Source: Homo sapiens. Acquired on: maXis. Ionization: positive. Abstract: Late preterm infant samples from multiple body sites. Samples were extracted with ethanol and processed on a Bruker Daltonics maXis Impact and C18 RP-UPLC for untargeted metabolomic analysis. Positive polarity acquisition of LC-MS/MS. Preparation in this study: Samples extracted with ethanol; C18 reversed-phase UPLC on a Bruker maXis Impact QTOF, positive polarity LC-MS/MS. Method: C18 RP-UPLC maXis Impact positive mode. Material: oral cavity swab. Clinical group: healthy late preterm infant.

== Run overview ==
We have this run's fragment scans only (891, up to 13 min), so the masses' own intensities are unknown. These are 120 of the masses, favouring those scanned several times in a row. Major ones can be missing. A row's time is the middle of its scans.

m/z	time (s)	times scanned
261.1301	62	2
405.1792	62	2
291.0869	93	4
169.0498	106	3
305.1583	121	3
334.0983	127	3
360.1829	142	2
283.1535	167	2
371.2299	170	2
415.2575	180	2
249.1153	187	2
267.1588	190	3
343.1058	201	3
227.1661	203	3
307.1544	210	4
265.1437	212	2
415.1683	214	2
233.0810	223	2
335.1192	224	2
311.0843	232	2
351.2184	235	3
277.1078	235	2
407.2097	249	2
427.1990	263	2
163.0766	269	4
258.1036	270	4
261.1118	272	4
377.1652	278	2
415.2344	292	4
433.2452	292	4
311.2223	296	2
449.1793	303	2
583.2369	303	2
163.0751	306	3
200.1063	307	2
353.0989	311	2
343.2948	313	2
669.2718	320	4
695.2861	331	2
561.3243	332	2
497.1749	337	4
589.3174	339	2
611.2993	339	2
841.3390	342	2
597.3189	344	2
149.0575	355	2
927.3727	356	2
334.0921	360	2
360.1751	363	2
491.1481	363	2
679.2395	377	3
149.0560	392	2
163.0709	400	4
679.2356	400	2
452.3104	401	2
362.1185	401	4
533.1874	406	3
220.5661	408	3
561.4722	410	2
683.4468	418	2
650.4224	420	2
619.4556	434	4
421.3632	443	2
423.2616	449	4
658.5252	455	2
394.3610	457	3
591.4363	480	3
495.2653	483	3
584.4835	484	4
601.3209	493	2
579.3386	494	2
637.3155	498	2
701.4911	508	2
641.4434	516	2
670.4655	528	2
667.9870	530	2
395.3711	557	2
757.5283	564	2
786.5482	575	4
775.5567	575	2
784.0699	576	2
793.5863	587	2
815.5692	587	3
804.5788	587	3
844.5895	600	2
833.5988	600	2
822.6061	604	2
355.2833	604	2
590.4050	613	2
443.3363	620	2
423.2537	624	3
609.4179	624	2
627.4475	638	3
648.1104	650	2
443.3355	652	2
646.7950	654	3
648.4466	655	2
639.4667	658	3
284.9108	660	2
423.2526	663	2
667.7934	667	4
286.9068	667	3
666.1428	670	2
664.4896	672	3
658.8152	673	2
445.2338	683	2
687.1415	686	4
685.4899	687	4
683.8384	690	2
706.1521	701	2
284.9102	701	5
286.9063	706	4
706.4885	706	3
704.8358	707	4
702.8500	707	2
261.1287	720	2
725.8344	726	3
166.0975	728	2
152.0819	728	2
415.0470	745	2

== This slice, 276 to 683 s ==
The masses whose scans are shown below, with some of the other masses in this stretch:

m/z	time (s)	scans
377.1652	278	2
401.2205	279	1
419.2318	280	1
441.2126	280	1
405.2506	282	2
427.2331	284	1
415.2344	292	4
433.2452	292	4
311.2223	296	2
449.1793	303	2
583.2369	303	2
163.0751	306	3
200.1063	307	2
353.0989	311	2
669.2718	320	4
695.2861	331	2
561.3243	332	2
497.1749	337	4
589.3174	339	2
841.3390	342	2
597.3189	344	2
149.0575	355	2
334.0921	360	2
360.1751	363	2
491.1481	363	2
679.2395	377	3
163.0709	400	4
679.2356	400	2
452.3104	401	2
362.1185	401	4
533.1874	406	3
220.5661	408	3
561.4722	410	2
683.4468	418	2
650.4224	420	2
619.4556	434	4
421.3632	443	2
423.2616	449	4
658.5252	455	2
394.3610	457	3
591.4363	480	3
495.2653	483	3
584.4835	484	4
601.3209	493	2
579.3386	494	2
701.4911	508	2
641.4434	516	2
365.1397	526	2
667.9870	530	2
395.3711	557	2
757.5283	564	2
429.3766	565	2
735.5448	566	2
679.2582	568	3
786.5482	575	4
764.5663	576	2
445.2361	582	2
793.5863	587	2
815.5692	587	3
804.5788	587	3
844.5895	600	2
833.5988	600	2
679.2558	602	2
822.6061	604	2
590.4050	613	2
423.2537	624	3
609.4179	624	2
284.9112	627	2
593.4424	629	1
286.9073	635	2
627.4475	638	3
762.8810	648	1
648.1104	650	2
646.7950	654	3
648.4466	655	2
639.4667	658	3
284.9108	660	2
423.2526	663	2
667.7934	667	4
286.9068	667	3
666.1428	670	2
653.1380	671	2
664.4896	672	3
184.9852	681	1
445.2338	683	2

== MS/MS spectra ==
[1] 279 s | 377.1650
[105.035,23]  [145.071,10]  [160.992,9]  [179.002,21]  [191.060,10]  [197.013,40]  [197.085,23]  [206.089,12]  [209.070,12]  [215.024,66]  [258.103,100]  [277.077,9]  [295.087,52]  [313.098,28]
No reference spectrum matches. Candidate ion formulas, none certain: C18H25N4O3S+ 0.16.

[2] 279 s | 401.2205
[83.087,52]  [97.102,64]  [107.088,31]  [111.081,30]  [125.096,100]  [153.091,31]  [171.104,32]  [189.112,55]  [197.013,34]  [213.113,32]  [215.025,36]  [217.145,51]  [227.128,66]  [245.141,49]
Ion formula probably C20H33O8+. Estimated probability 0.78.
Assigned peaks: 83.087: C6H11+; 97.102: C7H13+; 111.081: C7H11O+; 125.096: C8H13O+; 153.091: C9H13O2+; 171.104: C9H15O3+; 189.112: C9H17O4+; 213.113: C11H17O4+; 217.145: C11H21O4+; 227.128: C12H19O4+; 245.141: C12H21O5+

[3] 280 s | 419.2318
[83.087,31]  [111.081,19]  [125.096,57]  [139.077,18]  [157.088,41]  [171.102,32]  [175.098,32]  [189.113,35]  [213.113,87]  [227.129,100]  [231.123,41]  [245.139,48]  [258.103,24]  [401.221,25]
Ion formula probably C20H35O9+.
Assigned peaks: 83.087: C6H11+; 111.081: C7H11O+; 125.096: C8H13O+; 139.077: C8H11O2+; 157.088: C8H13O3+; 171.102: C9H15O3+; 175.098: C8H15O4+; 189.113: C9H17O4+; 213.113: C11H17O4+; 227.129: C12H19O4+; 231.123: C11H19O5+; 245.139: C12H21O5+; 401.221: C20H33O8+ loss of H2O

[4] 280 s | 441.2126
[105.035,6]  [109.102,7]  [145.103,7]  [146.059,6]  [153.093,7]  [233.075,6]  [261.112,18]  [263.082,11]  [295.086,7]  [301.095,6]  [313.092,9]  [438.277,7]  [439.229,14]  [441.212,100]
Ion formula probably C20H34NaO9+.
Assigned peaks: 105.035: C7H5O+; 109.102: C8H13+; 145.103: C11H13+; 261.112: C13H18NaO4+; 301.095: C13H17O8+; 313.092: C12H18NaO8+; 441.212: C20H34NaO9+ (precursor)

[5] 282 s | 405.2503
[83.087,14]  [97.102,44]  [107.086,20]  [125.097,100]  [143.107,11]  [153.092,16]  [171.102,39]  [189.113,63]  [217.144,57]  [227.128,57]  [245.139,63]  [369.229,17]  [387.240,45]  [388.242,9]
Ion formula probably C20H37O8+.
Assigned peaks: 83.087: C6H11+; 97.102: C7H13+; 107.086: C8H11+; 125.097: C8H13O+; 143.107: C8H15O2+; 153.092: C9H13O2+; 171.102: C9H15O3+; 189.113: C9H17O4+; 217.144: C11H21O4+; 227.128: C12H19O4+; 245.139: C12H21O5+; 369.229: C20H33O6+ loss of 2 H2O; 387.240: C20H35O7+ loss of H2O

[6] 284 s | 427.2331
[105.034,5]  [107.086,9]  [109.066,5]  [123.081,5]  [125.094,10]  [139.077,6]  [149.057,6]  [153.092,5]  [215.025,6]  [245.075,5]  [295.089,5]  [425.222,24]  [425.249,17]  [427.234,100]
The ion is C20H36NaO8+. Another ion of the same compound would help confirm this. Estimated probability 0.93.
Assigned peaks: 105.034: C7H5O+; 107.086: C8H11+; 109.066: C7H9O+; 123.081: C8H11O+; 125.094: C6H14NaO+; 139.077: C8H11O2+; 149.057: C7H10NaO2+; 153.092: C9H13O2+; 427.234: C20H36NaO8+ (precursor)

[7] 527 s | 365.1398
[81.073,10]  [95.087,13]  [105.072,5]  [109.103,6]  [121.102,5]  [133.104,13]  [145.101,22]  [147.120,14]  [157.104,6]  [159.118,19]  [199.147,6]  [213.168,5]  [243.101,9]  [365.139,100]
Ion formula probably C22H21O5+. Estimated probability 0.64.
Assigned peaks: 95.087: C7H11+; 109.103: C8H13+; 121.102: C9H13+; 145.101: C11H13+; 159.118: C12H15+; 243.101: C15H15O3+; 365.139: C22H21O5+ (precursor)

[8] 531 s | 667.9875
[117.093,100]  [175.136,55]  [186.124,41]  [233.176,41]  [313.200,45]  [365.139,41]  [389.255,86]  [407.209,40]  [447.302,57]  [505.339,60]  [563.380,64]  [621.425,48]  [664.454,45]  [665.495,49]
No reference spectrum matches. No confident formula. Low-mass fragments fit 117.093 C6H13O2+.

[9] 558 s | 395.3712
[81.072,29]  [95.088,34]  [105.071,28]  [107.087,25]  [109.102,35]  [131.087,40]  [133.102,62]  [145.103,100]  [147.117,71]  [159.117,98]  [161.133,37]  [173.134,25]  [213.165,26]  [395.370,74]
Likely formula C29H50O2 ([M+H-2H2O]+, ion C29H47+). Estimated probability 0.90. Class: Steroids and steroid derivatives.
Assigned peaks: 81.072: C6H9+; 105.071: C8H9+; 107.087: C8H11+; 109.102: C8H13+; 131.087: C10H11+; 133.102: C10H13+; 145.103: C11H13+; 147.117: C11H15+; 159.117: C12H15+; 161.133: C12H17+; 173.134: C13H17+; 213.165: C16H21+; 395.370: C29H47+ (precursor)

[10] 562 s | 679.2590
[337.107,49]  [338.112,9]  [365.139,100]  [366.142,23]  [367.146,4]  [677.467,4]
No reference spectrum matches. Candidate ion formulas, none certain: C33H43O15+ 0.49; C31H44NaO15+ 0.09.

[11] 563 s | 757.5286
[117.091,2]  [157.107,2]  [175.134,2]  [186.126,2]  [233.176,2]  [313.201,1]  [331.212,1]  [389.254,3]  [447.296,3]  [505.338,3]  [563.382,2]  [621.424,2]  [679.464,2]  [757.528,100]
Ion formula probably C42H75N2NaO6P+. Another ion of the same compound would help confirm this. Estimated probability 0.87.
Assigned peaks: 117.091: C6H13O2+; 186.126: C11H17NNa+; 757.528: C42H75N2NaO6P+ (precursor)

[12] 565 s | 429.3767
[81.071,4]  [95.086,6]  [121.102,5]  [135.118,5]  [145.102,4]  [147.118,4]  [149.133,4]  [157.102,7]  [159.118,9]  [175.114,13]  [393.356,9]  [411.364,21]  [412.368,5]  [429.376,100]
[M+H]+ of C29H48O2; a weak lead is CCC(CCC(C)C1CCC2C3C(=O)C=C4CC(O)CCC4(C)C3CCC12C)C(C)C or something close to it. Estimated probability 0.51. Class: Steroids and steroid derivatives.
Assigned peaks: 81.071: C6H9+; 95.086: C7H11+; 121.102: C9H13+; 135.118: C10H15+; 145.102: C11H13+; 147.118: C11H15+; 149.133: C11H17+; 157.102: C12H13+; 159.118: C12H15+; 175.114: C12H15O+; 393.356: C29H45+ loss of 2 H2O; 411.364: C29H47O+ loss of H2O; 429.376: C29H49O2+ (precursor)
Candidates for C29H48O2 [M+H]+, with the chance of each: 0.35 CCC(CCC(C)C1CCC2C3C(=O)C=C4CC(O)CCC4(C)C3CCC12C)C(C)C; 0.07 CCC(CCC(C)C1CCC2C3C(C=O)=C4CC(O)CCC4(C)C3CCC12C)C(C)C; 0.05 Stigmastane-3,6-dione, CCC(CCC(C)C1CCC2C3CC(=O)C4CC(=O)CCC4(C)C3CCC12C)C(C)C; 0.53 not listed

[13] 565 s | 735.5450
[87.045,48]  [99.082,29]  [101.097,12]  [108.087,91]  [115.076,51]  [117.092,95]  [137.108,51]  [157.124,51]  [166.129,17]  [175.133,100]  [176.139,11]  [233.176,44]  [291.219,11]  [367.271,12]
Ion formula probably C42H76N2O6P+. A better scan would help confirm this. Estimated probability 0.85.
Assigned peaks: 87.045: C4H7O2+; 99.082: C6H11O+; 101.097: C6H13O+; 115.076: C6H11O2+; 117.092: C6H13O2+; 157.124: C9H17O2+; 175.133: C9H19O3+

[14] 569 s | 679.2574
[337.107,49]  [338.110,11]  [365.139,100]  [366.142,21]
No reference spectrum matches. Candidate ion formulas, none certain: C33H43O15+ 0.27; C31H44NaO15+ 0.10; C28H43N2O17+ 0.08.

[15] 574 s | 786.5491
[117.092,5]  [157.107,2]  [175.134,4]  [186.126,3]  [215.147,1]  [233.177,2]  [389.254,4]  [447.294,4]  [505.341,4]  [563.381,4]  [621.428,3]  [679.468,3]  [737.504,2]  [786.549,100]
A weak lead: PC O-36:6, C44H78NO7P, [M+Na]+. Another ion of the same compound would help confirm this. Estimated probability 0.62.
Assigned peaks: 117.092: C6H13O2+; 175.134: C9H19O3+; 233.177: C12H25O4+; 786.549: C44H78NNaO7P+ (precursor)

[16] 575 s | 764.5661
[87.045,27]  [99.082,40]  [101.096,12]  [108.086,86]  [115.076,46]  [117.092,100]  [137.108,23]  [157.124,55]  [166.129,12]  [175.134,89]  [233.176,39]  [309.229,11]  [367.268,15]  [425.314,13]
Comes out with scan 15, and the two masses fit one molecule, C44H78NO7P, as [M+Na]+ there and [M+H]+ here. So this ion is probably C44H79NO7P+.
Assigned peaks: 87.045: C4H7O2+; 99.082: C6H11O+; 101.096: C6H13O+; 115.076: C6H11O2+; 117.092: C6H13O2+; 157.124: C9H17O2+; 175.134: C9H19O3+; 233.176: C12H25O4+

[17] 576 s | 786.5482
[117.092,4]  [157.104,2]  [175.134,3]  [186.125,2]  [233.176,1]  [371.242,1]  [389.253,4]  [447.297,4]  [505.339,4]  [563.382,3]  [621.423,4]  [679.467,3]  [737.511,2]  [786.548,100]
Ion formula probably C44H78NNaO7P+. Another ion of the same compound would help confirm this. Estimated probability 0.73.
Assigned peaks: 117.092: C6H13O2+; 175.134: C9H19O3+; 186.125: C11H17NNa+; 233.176: C12H25O4+; 786.548: C44H78NNaO7P+ (precursor)

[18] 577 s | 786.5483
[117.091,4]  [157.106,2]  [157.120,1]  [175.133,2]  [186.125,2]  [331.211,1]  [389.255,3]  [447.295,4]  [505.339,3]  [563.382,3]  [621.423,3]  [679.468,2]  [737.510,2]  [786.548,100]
Ion formula probably C44H78NNaO7P+. Another ion of the same compound would help confirm this. Estimated probability 0.73.
Assigned peaks: 117.091: C6H13O2+; 175.133: C9H19O3+; 186.125: C11H17NNa+; 786.548: C44H78NNaO7P+ (precursor)

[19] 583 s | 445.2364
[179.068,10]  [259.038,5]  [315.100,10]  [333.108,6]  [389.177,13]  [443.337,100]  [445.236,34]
Ion formula probably C20H39NaO7P+. A better scan would help confirm this. Much of the strong signal is not assigned to this ion.

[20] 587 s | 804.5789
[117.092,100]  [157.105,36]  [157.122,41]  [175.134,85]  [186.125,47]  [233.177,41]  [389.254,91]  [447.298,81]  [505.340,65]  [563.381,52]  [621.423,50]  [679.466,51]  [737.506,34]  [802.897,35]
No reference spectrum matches. No confident formula.

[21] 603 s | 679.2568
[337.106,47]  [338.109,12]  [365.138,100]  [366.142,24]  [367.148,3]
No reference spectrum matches. Candidate ion formulas, none certain: C33H43O15+ 0.28.

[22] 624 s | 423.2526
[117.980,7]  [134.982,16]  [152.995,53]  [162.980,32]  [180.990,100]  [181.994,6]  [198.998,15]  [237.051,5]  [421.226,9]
Likely formula C20H39O7P ([M+H]+, ion C20H40O7P+). A better scan would help confirm this. Estimated probability 0.84.
Assigned peaks: 152.995: C3H6O5P+; 162.980: C4H4O5P+; 180.990: C4H6O6P+; 237.051: C8H14O6P+
Candidates for C20H39O7P [M+H]+, with the chance of each: 0.30 dibutyl 2-dibutoxyphosphorylbutanedioate, CCCCOC(=O)CC(C(=O)OCCCC)P(=O)(OCCCC)OCCCC; 0.11 (1,4-dioctoxy-1,4-dioxobutan-2-yl)phosphonic acid, CCCCCCCCOC(=O)CC(C(=O)OCCCCCCCC)P(=O)(O)O; 0.59 not listed

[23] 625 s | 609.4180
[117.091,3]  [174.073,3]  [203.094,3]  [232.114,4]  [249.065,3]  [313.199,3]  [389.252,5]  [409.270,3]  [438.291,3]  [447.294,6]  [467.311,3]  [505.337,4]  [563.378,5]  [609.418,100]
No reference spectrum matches. No confident formula. Losses from the precursor: C2H6O to 563.378.

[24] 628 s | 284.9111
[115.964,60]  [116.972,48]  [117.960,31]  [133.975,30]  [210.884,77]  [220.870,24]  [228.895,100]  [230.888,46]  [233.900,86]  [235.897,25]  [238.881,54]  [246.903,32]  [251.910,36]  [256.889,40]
Reads as inorganic or metal-containing ion. Estimated probability 0.80.

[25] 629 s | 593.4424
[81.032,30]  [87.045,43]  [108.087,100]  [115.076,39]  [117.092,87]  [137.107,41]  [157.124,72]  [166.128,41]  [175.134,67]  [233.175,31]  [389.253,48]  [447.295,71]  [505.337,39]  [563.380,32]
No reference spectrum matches. No confident formula. Low-mass fragments fit 157.124 C9H17O2+, 87.045 C4H7O2+.

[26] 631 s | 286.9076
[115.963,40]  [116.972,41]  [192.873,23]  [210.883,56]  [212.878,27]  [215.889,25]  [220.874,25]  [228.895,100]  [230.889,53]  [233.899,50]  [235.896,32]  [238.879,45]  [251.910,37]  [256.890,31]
Reads as inorganic or metal-containing ion. Estimated probability 0.80.

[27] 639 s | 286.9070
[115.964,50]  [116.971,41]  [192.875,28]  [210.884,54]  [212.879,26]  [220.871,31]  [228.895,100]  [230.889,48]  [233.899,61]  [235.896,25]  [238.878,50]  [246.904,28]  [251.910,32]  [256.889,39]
Reads as inorganic or metal-containing ion. Estimated probability 0.80.

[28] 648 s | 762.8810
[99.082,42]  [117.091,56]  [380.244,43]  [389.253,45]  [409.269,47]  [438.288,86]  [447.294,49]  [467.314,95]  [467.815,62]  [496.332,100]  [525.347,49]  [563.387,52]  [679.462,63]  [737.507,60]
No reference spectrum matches. No confident formula. Low-mass fragments fit 99.082 C6H11O+.

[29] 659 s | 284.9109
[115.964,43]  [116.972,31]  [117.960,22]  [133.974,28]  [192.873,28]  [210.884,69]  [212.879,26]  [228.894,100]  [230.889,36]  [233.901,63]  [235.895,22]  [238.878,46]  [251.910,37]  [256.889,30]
Reads as inorganic or metal-containing ion. Estimated probability 0.80.

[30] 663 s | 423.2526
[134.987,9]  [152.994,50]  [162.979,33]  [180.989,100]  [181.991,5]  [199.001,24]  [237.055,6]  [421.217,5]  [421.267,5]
[M+H]+ of C20H39O7P; best candidate, uncertain: dibutyl 2-dibutoxyphosphorylbutanedioate, CCCCOC(=O)CC(C(=O)OCCCC)P(=O)(OCCCC)OCCCC. A better scan would help confirm this. Estimated probability 0.56.
Assigned peaks: 152.994: C3H6O5P+; 162.979: C4H4O5P+; 180.989: C4H6O6P+; 237.055: C8H14O6P+
Candidates for C20H39O7P [M+H]+, with the chance of each: 0.56 dibutyl 2-dibutoxyphosphorylbutanedioate, CCCCOC(=O)CC(C(=O)OCCCC)P(=O)(OCCCC)OCCCC; 0.44 not listed

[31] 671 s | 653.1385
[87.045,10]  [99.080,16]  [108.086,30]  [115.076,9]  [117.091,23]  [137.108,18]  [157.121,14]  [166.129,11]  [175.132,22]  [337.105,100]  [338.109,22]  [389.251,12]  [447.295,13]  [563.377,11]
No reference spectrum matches. No confident formula. Low-mass fragments fit 137.108 C8H13N2+, 87.045 C4H7O2+.

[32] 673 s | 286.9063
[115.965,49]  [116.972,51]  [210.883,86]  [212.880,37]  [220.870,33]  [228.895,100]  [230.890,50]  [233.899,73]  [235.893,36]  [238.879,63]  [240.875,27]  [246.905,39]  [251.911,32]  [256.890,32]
Reads as inorganic or metal-containing ion. Estimated probability 0.80.

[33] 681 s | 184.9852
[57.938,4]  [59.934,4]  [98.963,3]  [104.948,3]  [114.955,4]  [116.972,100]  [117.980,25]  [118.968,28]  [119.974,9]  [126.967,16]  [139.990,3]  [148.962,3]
Reads as inorganic or metal-containing ion. Estimated probability 0.80.

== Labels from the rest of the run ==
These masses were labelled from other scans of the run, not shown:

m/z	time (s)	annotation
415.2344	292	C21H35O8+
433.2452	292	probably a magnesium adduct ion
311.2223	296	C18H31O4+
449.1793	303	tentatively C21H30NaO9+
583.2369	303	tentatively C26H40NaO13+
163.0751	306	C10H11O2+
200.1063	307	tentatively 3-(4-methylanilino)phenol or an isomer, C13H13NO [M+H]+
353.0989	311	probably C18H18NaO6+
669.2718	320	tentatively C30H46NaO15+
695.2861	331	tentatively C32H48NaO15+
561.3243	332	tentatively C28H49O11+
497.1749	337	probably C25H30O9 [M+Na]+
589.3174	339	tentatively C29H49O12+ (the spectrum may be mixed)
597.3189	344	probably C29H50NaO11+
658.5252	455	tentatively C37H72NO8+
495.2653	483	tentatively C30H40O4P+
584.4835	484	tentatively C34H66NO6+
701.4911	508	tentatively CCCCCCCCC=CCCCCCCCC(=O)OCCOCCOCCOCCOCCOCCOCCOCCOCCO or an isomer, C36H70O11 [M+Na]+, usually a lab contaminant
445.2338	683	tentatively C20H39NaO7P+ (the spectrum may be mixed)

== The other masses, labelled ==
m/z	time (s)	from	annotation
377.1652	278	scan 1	unknown
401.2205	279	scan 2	tentatively C20H33O8+
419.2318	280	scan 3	tentatively C20H35O9+
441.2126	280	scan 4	tentatively C20H34NaO9+
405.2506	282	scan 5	tentatively C20H37O8+
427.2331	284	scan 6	probably C20H36NaO8+
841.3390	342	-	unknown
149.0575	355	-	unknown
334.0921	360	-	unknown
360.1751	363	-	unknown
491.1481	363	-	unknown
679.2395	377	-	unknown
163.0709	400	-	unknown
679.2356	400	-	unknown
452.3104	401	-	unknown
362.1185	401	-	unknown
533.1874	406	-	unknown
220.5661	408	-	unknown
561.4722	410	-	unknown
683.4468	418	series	probably an ethoxylated polymer, in a series 44.026 Da apart in neutral mass
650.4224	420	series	probably an ethoxylated polymer, in a series 44.026 Da apart in neutral mass
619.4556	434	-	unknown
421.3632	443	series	probably an ethoxylated polymer, in a series 44.026 Da apart in neutral mass
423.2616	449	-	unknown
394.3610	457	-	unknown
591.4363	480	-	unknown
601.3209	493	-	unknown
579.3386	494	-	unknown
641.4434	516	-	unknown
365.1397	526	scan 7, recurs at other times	tentatively C22H21O5+ (perhaps background, or a peak's tail)
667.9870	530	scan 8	unknown
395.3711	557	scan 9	probably C29H50O2 [M+H-2H2O]+
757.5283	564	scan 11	tentatively C42H75N2NaO6P+
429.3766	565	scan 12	tentatively CCC(CCC(C)C1CCC2C3C(=O)C=C4CC(O)CCC4(C)C3CCC12C)C(C)C or an isomer, C29H48O2 [M+H]+
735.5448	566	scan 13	tentatively C42H76N2O6P+
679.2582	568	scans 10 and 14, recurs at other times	unknown (perhaps background, or a peak's tail)
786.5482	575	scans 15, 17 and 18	tentatively PC O-36:6, C44H78NO7P [M+Na]+
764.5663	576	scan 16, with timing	probably [M+H]+ of the molecule that gives 786.5482 (tentatively PC O-36:6)
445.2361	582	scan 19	tentatively C20H39NaO7P+ (the spectrum may be mixed)
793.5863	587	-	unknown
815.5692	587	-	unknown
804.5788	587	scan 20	unknown
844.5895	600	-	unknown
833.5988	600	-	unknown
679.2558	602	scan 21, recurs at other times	unknown (perhaps background, or a peak's tail)
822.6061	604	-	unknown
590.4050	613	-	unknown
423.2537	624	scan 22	probably C20H39O7P [M+H]+
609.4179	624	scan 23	unknown
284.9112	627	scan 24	probably an inorganic or metal-containing ion
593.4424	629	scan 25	unknown
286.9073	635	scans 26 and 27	probably an inorganic or metal-containing ion
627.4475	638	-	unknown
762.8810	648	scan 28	unknown
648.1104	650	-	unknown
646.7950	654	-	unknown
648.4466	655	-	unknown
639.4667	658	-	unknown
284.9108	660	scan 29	probably an inorganic or metal-containing ion
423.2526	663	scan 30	tentatively dibutyl 2-dibutoxyphosphorylbutanedioate, C20H39O7P [M+H]+, usually a lab contaminant
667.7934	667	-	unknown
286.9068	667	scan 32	probably an inorganic or metal-containing ion
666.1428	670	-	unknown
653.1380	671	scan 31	unknown
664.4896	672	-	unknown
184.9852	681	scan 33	probably an inorganic or metal-containing ion

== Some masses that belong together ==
- At 575 s, 2 masses probably come from one molecule, tentatively PC O-36:6 (C44H78NO7P): 786.5482 [M+Na]+ and 764.5663 [M+H]+.